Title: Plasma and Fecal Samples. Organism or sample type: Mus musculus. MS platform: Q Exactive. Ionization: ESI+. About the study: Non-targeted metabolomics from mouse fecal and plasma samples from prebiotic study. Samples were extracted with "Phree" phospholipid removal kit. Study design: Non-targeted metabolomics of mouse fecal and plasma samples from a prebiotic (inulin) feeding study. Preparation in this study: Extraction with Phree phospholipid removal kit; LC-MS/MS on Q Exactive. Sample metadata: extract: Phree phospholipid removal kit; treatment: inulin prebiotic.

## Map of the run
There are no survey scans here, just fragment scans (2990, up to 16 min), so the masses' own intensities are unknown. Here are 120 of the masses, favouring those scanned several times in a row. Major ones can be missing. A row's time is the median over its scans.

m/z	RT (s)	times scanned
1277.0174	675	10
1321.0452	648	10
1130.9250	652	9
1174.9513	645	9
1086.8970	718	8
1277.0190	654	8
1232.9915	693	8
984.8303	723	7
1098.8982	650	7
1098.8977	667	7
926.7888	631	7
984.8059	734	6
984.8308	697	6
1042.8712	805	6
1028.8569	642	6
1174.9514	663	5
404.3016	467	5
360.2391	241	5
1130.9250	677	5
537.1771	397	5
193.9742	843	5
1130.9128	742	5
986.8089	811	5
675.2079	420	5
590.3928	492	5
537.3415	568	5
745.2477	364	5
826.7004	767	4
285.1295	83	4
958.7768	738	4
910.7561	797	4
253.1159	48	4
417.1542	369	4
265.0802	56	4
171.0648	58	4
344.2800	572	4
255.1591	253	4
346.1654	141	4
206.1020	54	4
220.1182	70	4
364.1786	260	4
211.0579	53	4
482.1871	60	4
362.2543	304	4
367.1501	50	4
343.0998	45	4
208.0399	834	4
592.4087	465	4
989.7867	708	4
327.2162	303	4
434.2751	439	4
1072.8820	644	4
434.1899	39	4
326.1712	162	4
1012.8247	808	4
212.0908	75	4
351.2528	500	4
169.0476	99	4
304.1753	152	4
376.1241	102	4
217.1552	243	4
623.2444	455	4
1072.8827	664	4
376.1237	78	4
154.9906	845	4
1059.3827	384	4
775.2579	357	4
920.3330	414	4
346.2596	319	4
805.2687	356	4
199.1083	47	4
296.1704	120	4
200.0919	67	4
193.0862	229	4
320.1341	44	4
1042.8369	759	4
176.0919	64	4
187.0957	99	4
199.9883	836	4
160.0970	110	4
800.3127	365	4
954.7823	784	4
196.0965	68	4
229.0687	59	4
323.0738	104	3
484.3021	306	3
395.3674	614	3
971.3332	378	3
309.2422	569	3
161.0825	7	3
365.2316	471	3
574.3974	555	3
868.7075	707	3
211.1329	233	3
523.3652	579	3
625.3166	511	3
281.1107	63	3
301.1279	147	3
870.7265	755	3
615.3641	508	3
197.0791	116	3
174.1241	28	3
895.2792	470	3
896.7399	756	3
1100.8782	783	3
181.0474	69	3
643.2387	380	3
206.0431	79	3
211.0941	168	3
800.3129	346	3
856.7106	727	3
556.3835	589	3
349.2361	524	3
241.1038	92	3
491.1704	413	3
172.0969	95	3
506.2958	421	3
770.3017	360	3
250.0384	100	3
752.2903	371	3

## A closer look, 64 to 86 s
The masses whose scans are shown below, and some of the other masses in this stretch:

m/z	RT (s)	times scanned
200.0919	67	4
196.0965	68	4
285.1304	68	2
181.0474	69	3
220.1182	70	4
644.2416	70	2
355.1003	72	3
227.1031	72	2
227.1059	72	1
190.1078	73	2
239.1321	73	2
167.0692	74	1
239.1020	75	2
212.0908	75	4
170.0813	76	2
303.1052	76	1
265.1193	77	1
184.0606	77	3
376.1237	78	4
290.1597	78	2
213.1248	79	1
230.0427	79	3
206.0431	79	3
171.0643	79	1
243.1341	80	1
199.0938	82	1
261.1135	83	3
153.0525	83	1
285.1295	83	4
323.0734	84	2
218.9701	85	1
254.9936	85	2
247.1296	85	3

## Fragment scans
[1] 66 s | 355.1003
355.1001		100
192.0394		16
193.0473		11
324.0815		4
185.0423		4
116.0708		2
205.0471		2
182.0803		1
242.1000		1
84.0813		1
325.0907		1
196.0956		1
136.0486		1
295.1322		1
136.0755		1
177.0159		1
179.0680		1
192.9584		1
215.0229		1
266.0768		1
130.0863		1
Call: Precursor loses C6H10O5 to 193.0473. Fragments: 205.0471 C9H10NaO4+, 193.0473 C8H10NaO4+, 185.0423 C6H10NaO5+. [M+Na]+ of C14H20O9; a weak lead is Leonuriside A, COc1cc(O)cc(OC)c1OC1OC(CO)C(O)C(O)C1O or something close to it.
Chance of each structure for C14H20O9 [M+Na]+:
  0.32 Leonuriside A, COc1cc(O)cc(OC)c1OC1OC(CO)C(O)C(O)C1O
  0.16 Koaburaside, COc1cc(OC2OC(CO)C(O)C(O)C2O)cc(OC)c1O
  0.52 none of these

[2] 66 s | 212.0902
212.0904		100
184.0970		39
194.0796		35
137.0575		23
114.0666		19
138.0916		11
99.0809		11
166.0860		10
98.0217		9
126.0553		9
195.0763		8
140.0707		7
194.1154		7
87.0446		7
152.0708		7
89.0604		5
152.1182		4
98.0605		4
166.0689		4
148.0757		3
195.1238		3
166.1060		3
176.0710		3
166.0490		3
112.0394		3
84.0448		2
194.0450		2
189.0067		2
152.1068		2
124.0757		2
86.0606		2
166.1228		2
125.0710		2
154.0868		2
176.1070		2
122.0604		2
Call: Precursor loses H2O to 194.0796, CH2O2 to 166.0860, C2H5NO2 to 137.0575. Ion formula probably C8H15NNaO4+. This ion alone may not settle the call.

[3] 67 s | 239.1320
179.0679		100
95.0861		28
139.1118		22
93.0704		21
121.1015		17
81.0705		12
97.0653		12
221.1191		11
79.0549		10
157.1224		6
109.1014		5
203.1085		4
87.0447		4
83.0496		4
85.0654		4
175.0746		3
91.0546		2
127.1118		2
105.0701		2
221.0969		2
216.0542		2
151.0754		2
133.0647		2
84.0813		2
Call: Low-mass fragments fit 121.1015 C9H13+, 95.0861 C7H11+, 93.0704 C7H9+, 81.0705 C6H9+, 79.0549 C6H7+.

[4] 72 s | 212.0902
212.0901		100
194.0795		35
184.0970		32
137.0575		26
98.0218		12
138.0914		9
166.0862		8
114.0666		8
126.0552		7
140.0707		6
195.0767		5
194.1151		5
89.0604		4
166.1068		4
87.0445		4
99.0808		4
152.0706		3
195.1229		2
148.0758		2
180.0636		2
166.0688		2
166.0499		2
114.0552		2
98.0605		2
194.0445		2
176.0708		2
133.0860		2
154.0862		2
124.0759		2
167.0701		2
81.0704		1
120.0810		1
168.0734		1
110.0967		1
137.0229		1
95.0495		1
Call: Precursor loses H2O to 194.0795, CH2O2 to 166.0862, C2H5NO2 to 137.0575. Ion C8H15NNaO4+, likely [M+Na]+ of C8H15NO4; structure open. This ion alone may not settle the call.

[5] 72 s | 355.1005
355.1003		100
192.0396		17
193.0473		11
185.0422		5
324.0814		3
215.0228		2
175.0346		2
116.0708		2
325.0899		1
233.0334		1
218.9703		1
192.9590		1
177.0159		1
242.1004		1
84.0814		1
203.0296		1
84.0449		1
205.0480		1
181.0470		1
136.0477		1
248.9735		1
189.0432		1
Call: Precursor loses C6H10O5 to 193.0473. [M+Na]+ of C14H20O9; a weak lead is Leonuriside A, COc1cc(O)cc(OC)c1OC1OC(CO)C(O)C(O)C1O or something close to it. Class: Organooxygen compounds.
Chance of each structure for C14H20O9 [M+Na]+:
  0.32 Leonuriside A, COc1cc(O)cc(OC)c1OC1OC(CO)C(O)C(O)C1O
  0.16 Koaburaside, COc1cc(OC2OC(CO)C(O)C(O)C2O)cc(OC)c1O
  0.52 none of these

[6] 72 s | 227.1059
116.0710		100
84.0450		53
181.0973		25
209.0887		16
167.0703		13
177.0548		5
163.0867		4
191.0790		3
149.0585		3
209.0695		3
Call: Ranked ion formulas (unconfirmed): C7H19N2O4S+, score 0.42.

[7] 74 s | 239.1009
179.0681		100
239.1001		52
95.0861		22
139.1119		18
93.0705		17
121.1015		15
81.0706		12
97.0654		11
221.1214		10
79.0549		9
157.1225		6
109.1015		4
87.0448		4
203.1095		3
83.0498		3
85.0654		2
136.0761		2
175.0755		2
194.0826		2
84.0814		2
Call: Low-mass fragments fit 139.1119 C9H15O+, 97.0654 C6H9O+, 81.0706 C6H9+, 79.0549 C6H7+.

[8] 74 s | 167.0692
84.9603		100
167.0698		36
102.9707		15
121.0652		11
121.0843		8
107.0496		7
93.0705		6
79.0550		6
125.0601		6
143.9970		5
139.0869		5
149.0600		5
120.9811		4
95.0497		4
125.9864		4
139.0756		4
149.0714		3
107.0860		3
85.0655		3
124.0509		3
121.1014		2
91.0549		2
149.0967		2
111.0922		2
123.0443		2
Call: Low-mass fragments fit 125.0601 C7H9O2+, 121.0652 C8H9O+, 107.0496 C7H7O+, 93.0705 C7H9+, 79.0550 C6H7+.

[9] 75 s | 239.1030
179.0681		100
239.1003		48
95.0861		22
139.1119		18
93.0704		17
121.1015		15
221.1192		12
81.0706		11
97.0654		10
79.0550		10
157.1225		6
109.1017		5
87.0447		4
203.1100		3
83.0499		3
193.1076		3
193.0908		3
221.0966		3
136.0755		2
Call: Low-mass fragments fit 139.1119 C9H15O+, 121.1015 C9H13+, 95.0861 C7H11+, 93.0704 C7H9+, 81.0706 C6H9+.

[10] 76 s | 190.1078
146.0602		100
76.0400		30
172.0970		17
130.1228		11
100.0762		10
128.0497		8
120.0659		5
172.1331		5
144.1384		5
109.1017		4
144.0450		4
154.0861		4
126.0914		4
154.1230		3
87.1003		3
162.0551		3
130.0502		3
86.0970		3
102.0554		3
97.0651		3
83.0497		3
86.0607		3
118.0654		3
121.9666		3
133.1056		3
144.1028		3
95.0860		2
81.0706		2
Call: Precursor loses H2O to 172.0970. Fragment formulas: 172.0970 C8H14NO3+, 120.0659 C4H10NO3+, 100.0762 C5H10NO+, 76.0400 C2H6NO2+. Ion formula C8H16NO4+; adduct and structure open. Much of the strong signal is not assigned to this ion.

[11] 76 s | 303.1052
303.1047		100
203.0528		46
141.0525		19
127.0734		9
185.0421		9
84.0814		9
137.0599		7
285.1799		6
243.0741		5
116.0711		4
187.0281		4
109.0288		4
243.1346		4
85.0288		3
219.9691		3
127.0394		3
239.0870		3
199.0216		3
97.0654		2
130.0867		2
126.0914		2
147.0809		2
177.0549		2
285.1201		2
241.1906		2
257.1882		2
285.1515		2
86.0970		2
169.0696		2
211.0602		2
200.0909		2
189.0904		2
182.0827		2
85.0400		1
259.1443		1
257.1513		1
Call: Precursor loses C6H10O5 to 141.0525, C6H8O6 to 127.0734. Low-mass fragments fit 127.0394 C6H7O3+, 116.0711 C5H10NO2+, 109.0288 C6H5O2+, 85.0288 C4H5O2+, 84.0814 C5H10N+.

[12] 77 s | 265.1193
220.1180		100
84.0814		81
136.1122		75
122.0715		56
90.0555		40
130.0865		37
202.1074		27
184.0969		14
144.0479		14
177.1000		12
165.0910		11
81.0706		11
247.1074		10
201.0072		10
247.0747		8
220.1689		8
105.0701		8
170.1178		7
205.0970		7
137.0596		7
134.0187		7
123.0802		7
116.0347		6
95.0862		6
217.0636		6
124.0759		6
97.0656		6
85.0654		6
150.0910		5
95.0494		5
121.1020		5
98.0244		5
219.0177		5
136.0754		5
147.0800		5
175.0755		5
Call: Low-mass fragments fit 136.1122 C9H14N+, 130.0865 C6H12NO2+, 122.0715 C6H8N3+, 90.0555 C3H8NO2+, 84.0814 C5H10N+.

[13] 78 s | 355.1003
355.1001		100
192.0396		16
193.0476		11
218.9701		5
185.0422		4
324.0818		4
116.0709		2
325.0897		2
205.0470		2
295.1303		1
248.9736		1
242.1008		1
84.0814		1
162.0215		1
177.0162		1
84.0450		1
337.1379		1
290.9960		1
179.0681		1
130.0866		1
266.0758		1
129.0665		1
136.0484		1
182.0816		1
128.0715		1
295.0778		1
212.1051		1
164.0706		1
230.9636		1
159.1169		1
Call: Precursor loses CH2O to 325.0897, C6H10O5 to 193.0476. Fragments: 325.0897 C13H18NaO8+, 205.0470 C9H10NaO4+, 193.0476 C8H10NaO4+, 185.0422 C6H10NaO5+, 179.0681 C8H12NaO3+, 177.0162 C7H6NaO4+. [M+Na]+ of C14H20O9; a weak lead is Leonuriside A, COc1cc(O)cc(OC)c1OC1OC(CO)C(O)C(O)C1O or something close to it.
Chance of each structure for C14H20O9 [M+Na]+:
  0.32 Leonuriside A, COc1cc(O)cc(OC)c1OC1OC(CO)C(O)C(O)C1O
  0.16 Koaburaside, COc1cc(OC2OC(CO)C(O)C(O)C2O)cc(OC)c1O
  0.52 none of these

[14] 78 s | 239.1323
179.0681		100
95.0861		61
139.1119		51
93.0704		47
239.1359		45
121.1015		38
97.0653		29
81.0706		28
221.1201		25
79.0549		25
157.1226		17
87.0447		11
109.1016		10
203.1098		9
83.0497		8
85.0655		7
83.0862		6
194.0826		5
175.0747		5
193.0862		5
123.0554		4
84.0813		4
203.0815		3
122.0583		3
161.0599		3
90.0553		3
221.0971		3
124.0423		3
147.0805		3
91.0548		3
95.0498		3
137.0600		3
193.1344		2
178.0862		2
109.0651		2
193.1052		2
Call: Low-mass fragments fit 121.1015 C9H13+, 95.0861 C7H11+, 93.0704 C7H9+, 81.0706 C6H9+, 79.0549 C6H7+.

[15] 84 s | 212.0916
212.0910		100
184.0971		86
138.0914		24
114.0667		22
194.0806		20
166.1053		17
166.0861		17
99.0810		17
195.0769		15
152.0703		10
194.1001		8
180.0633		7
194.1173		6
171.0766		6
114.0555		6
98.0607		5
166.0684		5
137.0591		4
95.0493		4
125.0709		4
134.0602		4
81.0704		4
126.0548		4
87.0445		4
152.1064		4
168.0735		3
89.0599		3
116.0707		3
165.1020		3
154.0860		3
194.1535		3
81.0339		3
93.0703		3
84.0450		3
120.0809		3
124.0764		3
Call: Precursor loses H2O to 194.0806, CO to 184.0971, CH2O2 to 166.0861, C2H2O3 to 138.0914. Assigned ions: 184.0971 C9H14NO3+, 166.0861 C9H12NO2+, 138.0914 C8H12NO+. Ion C10H14NO4+, likely [M+H]+ of C10H13NO4; structure open.

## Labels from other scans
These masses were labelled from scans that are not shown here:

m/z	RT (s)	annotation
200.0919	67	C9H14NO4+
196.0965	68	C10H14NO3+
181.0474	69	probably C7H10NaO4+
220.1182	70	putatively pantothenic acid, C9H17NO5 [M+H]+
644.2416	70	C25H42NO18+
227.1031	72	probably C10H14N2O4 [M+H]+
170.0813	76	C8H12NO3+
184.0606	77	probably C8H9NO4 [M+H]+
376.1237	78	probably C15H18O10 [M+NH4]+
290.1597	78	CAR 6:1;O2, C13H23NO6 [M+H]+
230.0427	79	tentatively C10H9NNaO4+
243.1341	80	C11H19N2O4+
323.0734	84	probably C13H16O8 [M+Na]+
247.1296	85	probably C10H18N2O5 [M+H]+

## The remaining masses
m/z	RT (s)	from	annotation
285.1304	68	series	probably an ethoxylated polymer, in a series with steps of C2H4O
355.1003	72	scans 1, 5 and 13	tentatively Leonuriside A or an isomer, C14H20O9 [M+Na]+
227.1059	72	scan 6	unlabelled
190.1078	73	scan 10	probably C8H16NO4+ (the spectrum may be mixed)
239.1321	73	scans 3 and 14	unlabelled
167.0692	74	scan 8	unlabelled
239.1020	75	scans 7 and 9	unlabelled
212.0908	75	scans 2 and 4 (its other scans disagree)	probably C8H15NO4 [M+Na]+
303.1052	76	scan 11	unlabelled
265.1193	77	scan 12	unlabelled
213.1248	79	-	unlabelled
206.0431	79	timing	probably [M+Na]+ of the molecule that gives 184.0606 (C8H9NO4)
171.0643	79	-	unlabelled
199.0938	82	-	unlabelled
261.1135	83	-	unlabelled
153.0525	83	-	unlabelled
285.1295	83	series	probably an ethoxylated polymer, in a series with steps of C2H4O
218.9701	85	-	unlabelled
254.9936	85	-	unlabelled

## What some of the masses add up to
- At 77 s, 2 masses probably come from one molecule, C8H9NO4: 184.0606 [M+H]+ and 206.0431 [M+Na]+.